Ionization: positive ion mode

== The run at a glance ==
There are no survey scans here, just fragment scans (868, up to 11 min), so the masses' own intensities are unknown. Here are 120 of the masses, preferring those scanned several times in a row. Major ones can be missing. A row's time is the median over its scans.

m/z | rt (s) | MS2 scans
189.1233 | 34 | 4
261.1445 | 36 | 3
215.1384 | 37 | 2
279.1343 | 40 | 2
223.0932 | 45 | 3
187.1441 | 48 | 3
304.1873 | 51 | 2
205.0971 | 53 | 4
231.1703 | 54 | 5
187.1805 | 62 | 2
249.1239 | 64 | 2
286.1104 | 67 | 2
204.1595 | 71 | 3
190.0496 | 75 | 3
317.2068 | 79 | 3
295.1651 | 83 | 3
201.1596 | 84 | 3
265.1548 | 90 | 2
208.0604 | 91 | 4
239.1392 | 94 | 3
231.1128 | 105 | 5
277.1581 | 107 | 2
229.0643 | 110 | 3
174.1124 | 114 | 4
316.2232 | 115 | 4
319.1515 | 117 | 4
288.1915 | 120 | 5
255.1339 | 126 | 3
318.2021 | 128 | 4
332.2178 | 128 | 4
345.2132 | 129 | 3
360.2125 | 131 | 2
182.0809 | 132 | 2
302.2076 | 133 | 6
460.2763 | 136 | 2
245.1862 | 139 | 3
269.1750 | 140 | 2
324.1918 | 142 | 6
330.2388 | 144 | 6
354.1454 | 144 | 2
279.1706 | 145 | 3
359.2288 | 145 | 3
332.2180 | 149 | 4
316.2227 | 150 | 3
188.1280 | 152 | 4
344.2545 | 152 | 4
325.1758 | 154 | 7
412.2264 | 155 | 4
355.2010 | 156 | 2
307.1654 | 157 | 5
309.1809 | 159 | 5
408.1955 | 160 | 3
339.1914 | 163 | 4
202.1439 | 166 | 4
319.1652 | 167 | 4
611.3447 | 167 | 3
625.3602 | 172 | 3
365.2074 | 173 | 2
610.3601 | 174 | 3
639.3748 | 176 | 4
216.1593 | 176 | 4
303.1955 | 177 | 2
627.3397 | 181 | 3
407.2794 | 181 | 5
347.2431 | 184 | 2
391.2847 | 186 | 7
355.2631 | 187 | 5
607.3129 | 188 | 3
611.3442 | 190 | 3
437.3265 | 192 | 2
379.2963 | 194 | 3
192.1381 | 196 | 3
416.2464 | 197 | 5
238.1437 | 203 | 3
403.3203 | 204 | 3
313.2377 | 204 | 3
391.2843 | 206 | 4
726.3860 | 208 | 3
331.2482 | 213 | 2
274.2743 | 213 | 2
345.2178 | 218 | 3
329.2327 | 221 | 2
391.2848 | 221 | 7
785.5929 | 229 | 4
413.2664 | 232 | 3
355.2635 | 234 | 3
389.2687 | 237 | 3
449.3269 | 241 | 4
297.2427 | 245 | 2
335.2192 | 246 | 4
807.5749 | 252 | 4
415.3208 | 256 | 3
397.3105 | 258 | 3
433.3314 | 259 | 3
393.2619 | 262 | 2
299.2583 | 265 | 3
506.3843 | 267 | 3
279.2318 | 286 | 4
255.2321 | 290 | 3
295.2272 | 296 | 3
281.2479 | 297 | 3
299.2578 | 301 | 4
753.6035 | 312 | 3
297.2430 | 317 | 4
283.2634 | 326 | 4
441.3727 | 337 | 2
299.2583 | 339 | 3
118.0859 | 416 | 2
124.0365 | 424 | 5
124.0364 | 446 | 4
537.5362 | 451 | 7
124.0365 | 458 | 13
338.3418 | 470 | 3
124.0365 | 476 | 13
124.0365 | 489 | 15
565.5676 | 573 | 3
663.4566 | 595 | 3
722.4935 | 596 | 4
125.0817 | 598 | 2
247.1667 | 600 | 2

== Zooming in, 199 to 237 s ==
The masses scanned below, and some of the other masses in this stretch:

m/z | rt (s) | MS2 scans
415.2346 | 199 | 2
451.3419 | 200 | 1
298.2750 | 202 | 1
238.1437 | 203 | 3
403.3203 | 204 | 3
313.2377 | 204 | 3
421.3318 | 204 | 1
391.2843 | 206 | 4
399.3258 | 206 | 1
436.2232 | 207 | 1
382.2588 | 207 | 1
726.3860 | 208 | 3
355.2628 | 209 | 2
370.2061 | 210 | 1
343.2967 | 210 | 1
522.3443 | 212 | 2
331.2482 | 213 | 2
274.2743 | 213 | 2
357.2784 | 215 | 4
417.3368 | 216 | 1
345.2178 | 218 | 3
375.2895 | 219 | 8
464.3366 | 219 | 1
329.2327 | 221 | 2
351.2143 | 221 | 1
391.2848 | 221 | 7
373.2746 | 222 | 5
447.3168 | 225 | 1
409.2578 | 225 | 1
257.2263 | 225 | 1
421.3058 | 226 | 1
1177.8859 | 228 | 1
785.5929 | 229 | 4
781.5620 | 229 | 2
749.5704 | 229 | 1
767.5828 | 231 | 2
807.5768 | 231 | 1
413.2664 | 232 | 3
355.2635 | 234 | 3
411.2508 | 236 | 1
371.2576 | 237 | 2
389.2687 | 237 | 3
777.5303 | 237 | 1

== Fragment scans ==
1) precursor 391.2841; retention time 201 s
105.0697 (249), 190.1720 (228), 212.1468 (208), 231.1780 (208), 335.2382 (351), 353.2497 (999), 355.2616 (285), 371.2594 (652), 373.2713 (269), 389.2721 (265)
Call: Ion C24H39O4+, likely [M+H]+ of C24H38O4; structure open.

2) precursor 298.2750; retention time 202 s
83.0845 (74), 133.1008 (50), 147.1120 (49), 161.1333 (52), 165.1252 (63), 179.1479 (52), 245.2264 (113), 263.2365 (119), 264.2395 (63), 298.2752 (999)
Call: No confident match or formula.

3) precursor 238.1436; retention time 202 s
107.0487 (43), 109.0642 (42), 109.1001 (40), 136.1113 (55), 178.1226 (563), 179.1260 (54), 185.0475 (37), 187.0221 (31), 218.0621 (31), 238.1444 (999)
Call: Losses from the precursor: C2H4O2 to 178.1226. Ion C13H20NO3+, likely [M+H]+ of C13H19NO3; structure open. This scan alone may not settle the call.

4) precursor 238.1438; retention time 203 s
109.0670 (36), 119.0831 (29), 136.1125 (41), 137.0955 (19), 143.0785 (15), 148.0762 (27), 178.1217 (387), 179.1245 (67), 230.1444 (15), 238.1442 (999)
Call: Losses from the precursor: C2H4O2 to 178.1217. Ion C13H20NO3+, likely [M+H]+ of C13H19NO3; structure open. This scan alone may not settle the call.

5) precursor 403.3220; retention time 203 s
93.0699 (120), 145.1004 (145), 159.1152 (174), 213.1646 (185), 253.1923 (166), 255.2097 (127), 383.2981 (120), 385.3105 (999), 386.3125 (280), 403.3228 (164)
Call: Losses from the precursor: H2O to 385.3105. The ion is C26H43O3+. This scan alone may not settle the call.
Possible structures for C26H42O3 [M+H]+ (probability): C=C1C(O)CC(=CC=C2CCCC3(C)C2CCC3C(C)CCCC(C)O)CC1O (0.09); C=C1C(O)CC(=CC=C2CCCC3(C)C2CCC3C(C)C(CC)CCO)CC1O (0.05); C=C1C(O)CC(=CC=C2CCCC3C2CCC3C(C)CCCC(C)(C)O)CC1O (0.05); none of these (0.81)

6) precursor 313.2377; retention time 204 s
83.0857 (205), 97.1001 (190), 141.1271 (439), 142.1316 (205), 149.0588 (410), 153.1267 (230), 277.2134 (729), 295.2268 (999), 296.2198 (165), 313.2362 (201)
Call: Losses from the precursor: H2O to 295.2268. Assigned ions: 295.2268 C18H31O3+, 149.0588 C9H9O2+, 141.1271 C9H17O+. Best ion formula, uncertain: C18H33O4+.

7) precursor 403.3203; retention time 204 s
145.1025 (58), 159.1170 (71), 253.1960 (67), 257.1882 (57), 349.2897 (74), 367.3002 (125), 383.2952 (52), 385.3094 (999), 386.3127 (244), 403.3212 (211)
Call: Losses from the precursor: H2O to 385.3094, 2 H2O to 367.3002. Fragments: 385.3094 C26H41O2+, 367.3002 C26H39O+, 349.2897 C26H37+, 159.1170 C12H15+. [M+H-2H2O]+ of C26H46O5; a weak lead is CC(CCC(O)CCO)C1CCC2C3C(O)CC4CC(O)CCC4(C)C3CC(O)C12C or something close to it.

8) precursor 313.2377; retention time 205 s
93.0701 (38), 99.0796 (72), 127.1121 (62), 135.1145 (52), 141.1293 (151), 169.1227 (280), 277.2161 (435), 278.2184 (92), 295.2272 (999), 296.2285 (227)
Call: Assigned ions: 295.2272 C18H31O3+, 277.2161 C18H29O2+, 169.1227 C10H17O2+, 99.0796 C6H11O+. The ion is C18H33O4+.

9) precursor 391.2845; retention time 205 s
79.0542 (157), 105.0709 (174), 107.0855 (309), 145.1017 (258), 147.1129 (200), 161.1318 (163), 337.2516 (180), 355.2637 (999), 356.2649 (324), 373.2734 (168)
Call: Fragment formulas: 373.2734 C24H37O3+, 355.2637 C24H35O2+, 337.2516 C24H33O+, 161.1318 C12H17+, 145.1017 C11H13+, 107.0855 C8H11+. The ion is C24H39O4+. Likely class: Steroids and steroid derivatives.

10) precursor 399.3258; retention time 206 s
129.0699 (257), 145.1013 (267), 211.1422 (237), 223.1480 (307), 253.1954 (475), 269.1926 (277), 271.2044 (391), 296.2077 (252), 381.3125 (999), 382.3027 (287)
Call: By mass alone: 145.1013 C11H13+, 129.0699 C10H9+.

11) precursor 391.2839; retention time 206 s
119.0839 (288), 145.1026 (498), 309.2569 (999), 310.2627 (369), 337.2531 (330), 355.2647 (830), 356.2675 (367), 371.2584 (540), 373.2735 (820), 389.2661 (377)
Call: Losses from the precursor: H2O to 373.2735, 3 H2O to 337.2531. The ion is C24H39O4+. This scan alone may not settle the call.

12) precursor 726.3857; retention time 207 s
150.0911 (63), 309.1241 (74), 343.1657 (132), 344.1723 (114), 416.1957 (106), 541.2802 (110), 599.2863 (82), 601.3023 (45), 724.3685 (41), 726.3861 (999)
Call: Assigned product ions: 541.2802 C32H37N4O4+, 416.1957 C25H26N3O3+, 344.1723 C17H22N5O3+, 343.1657 C19H23N2O4+. Best ion formula, uncertain: C41H52N5O7+.

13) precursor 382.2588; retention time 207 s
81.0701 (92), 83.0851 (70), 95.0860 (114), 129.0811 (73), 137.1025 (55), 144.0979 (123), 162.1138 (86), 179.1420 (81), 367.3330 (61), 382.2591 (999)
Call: Assigned ions: 179.1420 C12H19O+, 95.0860 C7H11+, 83.0851 C6H11+, 81.0701 C6H9+. Best ion formula, uncertain: C21H36NO5+.

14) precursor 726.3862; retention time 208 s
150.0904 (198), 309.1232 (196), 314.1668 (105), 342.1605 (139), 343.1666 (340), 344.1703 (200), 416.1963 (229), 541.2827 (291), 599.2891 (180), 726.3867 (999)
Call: Best ion formula, uncertain: C41H52N5O7+.

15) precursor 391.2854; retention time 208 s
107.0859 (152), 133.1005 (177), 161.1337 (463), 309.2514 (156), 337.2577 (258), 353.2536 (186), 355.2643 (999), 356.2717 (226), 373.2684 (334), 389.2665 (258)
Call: Losses from the precursor: 2 H2O to 355.2643. Fragments: 355.2643 C24H35O2+, 133.1005 C10H13+, 107.0859 C8H11+. Best ion formula, uncertain: C24H39O4+.

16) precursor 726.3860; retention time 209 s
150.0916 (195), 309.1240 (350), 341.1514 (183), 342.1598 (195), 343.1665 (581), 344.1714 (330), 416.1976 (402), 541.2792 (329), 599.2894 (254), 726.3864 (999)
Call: Assigned product ions: 416.1976 C25H26N3O3+, 309.1240 C18H17N2O3+. Best ion formula, uncertain: C41H52N5O7+.

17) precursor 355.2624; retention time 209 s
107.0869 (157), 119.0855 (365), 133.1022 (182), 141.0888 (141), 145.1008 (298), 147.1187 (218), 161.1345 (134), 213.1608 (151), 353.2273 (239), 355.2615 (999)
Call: Assigned product ions: 145.1008 C11H13+, 119.0855 C9H11+. The ion is C24H35O2+.

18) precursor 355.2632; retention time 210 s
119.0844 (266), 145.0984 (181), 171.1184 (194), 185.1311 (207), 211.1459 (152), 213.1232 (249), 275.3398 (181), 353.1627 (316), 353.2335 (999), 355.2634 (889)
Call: The ion is C24H35O2+. This scan alone may not settle the call. Some main peaks are unassigned, so the spectrum may be mixed.

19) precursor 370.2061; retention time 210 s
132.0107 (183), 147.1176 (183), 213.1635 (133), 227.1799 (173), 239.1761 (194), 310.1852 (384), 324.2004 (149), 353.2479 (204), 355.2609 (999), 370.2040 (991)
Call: Losses from the precursor: CH2O2 to 324.2004, C2H4O2 to 310.1852. Best ion formula, uncertain: C19H32NO4S+. This scan alone may not settle the call.

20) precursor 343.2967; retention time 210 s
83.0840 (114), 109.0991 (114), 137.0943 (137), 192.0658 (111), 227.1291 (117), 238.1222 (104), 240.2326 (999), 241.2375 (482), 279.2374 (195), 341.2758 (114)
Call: The ion is C19H39N2O3+. This scan alone may not settle the call. Some main peaks are unassigned, so the spectrum may be mixed.

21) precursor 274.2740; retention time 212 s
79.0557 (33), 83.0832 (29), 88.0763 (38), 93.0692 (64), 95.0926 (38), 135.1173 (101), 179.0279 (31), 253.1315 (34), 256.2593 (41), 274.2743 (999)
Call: Fragment formulas: 135.1173 C10H15+, 93.0692 C7H9+, 88.0763 C4H10NO+. The ion is C16H36NO2+.

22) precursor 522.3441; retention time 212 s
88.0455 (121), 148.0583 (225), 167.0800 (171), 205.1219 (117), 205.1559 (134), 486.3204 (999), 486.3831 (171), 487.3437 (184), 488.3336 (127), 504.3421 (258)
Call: Best ion formula, uncertain: C29H48NO7+. This scan alone may not settle the call.

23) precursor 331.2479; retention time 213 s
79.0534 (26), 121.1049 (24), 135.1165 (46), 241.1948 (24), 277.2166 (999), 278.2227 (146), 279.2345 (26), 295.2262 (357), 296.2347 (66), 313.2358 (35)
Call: Fragment formulas: 295.2262 C18H31O3+, 277.2166 C18H29O2+, 135.1165 C10H15+. Ion C18H35O5+, likely [M+H]+ of C18H34O5; structure open.

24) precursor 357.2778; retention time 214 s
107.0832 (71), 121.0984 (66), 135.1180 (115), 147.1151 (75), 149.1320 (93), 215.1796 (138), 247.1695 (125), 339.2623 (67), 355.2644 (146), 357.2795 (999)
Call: Assigned ions: 247.1695 C16H23O2+, 215.1796 C16H23+. The ion is C24H37O2+.

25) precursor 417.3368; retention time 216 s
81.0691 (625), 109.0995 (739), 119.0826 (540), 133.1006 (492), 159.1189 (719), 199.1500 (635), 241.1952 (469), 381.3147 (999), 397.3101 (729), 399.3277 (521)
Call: Losses from the precursor: 2 H2O to 381.3147. Assigned ions: 381.3147 C27H41O+, 81.0691 C6H9+. The ion is C27H45O3+.

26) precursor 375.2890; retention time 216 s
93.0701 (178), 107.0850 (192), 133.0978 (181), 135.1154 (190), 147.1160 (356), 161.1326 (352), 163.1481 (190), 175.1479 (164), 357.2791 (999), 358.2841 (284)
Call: Assigned ions: 357.2791 C24H37O2+, 147.1160 C11H15+. The ion is C24H39O3+. Likely class: Steroids and steroid derivatives.

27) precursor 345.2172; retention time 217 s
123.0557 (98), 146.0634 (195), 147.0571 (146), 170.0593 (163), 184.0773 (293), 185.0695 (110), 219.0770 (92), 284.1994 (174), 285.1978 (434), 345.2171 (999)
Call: Best ion formula, uncertain: C20H29N2O3+. This scan alone may not settle the call.

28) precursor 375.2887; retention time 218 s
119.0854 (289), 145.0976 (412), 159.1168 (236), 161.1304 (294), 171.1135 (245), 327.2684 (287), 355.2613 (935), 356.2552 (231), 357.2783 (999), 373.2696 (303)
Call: Losses from the precursor: H2O to 357.2783. Peaks explained: 357.2783 C24H37O2+, 327.2684 C23H35O+, 159.1168 C12H15+, 119.0854 C9H11+. The ion is C24H39O3+.

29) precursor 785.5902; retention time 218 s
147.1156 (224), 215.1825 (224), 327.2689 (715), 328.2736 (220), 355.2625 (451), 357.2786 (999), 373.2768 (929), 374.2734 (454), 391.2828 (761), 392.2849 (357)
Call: Fragments: 391.2828 C24H39O4+, 357.2786 C24H37O2+. Best ion formula, uncertain: C48H81O8+.

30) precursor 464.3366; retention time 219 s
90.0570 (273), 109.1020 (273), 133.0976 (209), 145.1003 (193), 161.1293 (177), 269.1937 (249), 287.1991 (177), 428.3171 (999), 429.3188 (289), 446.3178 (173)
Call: Assigned ions: 428.3171 C27H42NO3+, 145.1003 C11H13+, 109.1020 C8H13+. Best ion formula, uncertain: C27H46NO5+. Some main peaks are unassigned, so the spectrum may be mixed.

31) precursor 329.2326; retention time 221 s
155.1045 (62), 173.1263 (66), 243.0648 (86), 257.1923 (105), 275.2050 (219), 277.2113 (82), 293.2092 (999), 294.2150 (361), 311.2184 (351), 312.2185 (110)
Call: Best ion formula, uncertain: C18H33O5+.

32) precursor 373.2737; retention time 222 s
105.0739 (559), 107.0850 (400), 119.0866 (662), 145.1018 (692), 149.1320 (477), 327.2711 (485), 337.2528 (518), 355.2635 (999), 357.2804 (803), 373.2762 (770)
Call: Losses from the precursor: H2O to 355.2635, 2 H2O to 337.2528. By mass alone: 149.1320 C11H17+, 107.0850 C8H11+.

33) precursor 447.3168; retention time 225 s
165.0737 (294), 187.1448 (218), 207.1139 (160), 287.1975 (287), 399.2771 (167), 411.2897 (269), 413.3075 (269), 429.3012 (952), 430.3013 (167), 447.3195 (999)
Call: No annotation.

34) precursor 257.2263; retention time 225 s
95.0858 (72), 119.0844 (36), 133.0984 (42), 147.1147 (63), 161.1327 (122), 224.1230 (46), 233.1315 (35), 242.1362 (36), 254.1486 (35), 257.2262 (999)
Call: Assigned ions: 161.1327 C12H17+, 95.0858 C7H11+. Best ion formula, uncertain: C19H29+.

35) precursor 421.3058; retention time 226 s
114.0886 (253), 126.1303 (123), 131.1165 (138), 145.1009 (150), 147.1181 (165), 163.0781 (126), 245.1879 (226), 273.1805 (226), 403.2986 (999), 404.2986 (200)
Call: Assigned product ions: 273.1805 C13H25N2O4+, 145.1009 C11H13+. Best ion formula, uncertain: C24H41N2O4+.

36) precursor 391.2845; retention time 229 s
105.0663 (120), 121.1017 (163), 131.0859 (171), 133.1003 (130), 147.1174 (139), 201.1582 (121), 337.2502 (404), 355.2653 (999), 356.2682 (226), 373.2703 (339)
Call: Peaks explained: 147.1174 C11H15+, 133.1003 C10H13+, 131.0859 C10H11+, 121.1017 C9H13+. Ion C24H39O4+, likely [M+H]+ of C24H38O4; structure open.

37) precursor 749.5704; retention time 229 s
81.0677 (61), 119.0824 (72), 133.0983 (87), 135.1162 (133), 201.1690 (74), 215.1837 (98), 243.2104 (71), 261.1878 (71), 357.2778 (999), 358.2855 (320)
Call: The ion is C48H77O6+. This scan alone may not settle the call.

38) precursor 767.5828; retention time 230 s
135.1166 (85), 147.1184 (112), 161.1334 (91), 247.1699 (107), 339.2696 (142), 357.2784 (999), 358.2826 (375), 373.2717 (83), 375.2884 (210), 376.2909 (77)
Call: Fragment formulas: 375.2884 C24H39O3+, 357.2784 C24H37O2+, 247.1699 C16H23O2+, 135.1166 C10H15+. Ion C48H79O7+, likely [M+H]+ of C48H78O7; structure open. Likely class: Steroids and steroid derivatives.
Possible structures for C48H78O7 [M+H]+ (probability): CC(CCC(=O)OC1CCC2(C)C(C1)CC(O)C1C2CCC2(C)C(C(C)CCC(=O)O)CCC12)C1CCC2C3C(O)CC4CC(O)CCC4(C)C3CCC12C (0.12); CC(CCC(=O)OC1CCC2(C)C(CCC3C2CC(O)C2(C)C(C(C)CCC(=O)O)CCC32)C1)C1CCC2C3CCC4CC(O)CCC4(C)C3CC(O)C12C (0.08); CC(CCC(=O)O)C1CCC2C3C(O)CC4CC(OC(=O)CCC(C)C5CCC6C7CCC8CC(O)CCC8(C)C7CC(O)C56C)CCC4(C)C3CCC12C (0.03); CC(CCC(=O)OC1CCC2(C)C(C1)CC(O)C1C2CCC2(C)C(C(C)CCC(=O)O)CCC12)C1CCC2C3CC(O)C4CC(O)CCC4(C)C3CCC12C (0.03); CC(CCC(=O)OC1CC2CC(O)CCC2(C)C2CCC3(C)C(C(C)CCC(=O)O)CCC3C12)C1CCC2C3C(O)CC4CC(O)CCC4(C)C3CCC12C (0.03); none of these (0.71)

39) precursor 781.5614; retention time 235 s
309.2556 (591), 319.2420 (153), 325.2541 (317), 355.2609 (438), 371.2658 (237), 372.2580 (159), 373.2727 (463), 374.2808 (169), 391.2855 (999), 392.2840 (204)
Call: Assigned product ions: 391.2855 C24H39O4+, 373.2727 C24H37O3+, 319.2420 C24H31+. The ion is C48H77O8+.

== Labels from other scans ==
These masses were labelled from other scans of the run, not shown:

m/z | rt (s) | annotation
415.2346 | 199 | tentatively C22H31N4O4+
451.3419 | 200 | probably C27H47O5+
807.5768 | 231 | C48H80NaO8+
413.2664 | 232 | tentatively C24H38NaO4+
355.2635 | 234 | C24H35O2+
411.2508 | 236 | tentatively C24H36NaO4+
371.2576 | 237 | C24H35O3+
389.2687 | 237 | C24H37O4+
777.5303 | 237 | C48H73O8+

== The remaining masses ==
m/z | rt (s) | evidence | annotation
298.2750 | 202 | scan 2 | unknown
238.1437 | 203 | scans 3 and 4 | probably C13H19NO3 [M+H]+
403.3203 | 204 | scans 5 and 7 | tentatively CC(CCC(O)CCO)C1CCC2C3C(O)CC4CC(O)CCC4(C)C3CC(O)C12C or an isomer, C26H46O5 [M+H-2H2O]+
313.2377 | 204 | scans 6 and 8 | tentatively C18H33O4+
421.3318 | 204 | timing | probably [M+H-H2O]+ of the molecule that gives 403.3203 (C26H46O5)
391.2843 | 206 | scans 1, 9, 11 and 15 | probably C24H38O4 [M+H]+
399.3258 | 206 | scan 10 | unknown
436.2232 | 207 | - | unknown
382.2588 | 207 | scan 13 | tentatively C21H36NO5+
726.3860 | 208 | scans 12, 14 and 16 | tentatively C41H52N5O7+
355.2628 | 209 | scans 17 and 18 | probably C24H35O2+
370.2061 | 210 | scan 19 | tentatively C19H32NO4S+
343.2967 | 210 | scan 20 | probably C19H39N2O3+ (the spectrum may be mixed)
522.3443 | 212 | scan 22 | tentatively C29H48NO7+
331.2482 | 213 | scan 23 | probably C18H34O5 [M+H]+
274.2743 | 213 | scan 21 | probably C16H36NO2+
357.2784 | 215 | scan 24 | probably C24H37O2+
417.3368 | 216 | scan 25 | probably C27H45O3+
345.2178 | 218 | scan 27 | tentatively C20H29N2O3+
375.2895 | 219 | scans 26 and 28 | C24H39O3+
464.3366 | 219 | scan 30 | tentatively C27H46NO5+ (the spectrum may be mixed)
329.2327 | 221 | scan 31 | tentatively C18H33O5+
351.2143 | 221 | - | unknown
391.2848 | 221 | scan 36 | probably C24H38O4 [M+H]+
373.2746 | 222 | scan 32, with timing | probably [M+H-H2O]+ of the molecule that gives 391.2848 (C24H38O4)
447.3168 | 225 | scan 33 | unknown
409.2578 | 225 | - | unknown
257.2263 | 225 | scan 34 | tentatively C19H29+
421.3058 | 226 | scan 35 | tentatively C24H41N2O4+
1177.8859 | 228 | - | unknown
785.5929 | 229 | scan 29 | tentatively C48H81O8+
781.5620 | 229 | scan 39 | probably C48H77O8+
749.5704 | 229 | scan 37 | probably C48H77O6+
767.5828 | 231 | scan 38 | probably C48H78O7 [M+H]+

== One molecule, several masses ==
- At 204 s, 2 masses probably come from one molecule, tentatively CC(CCC(O)CCO)C1CCC2C3C(O)CC4CC(O)CCC4(C)C3CC(O)C12C or an isomer (C26H46O5): 403.3203 [M+H-2H2O]+ and 421.3318 [M+H-H2O]+.
- At 221 s, 2 masses probably come from one molecule, C24H38O4: 391.2848 [M+H]+ and 373.2746 [M+H-H2O]+.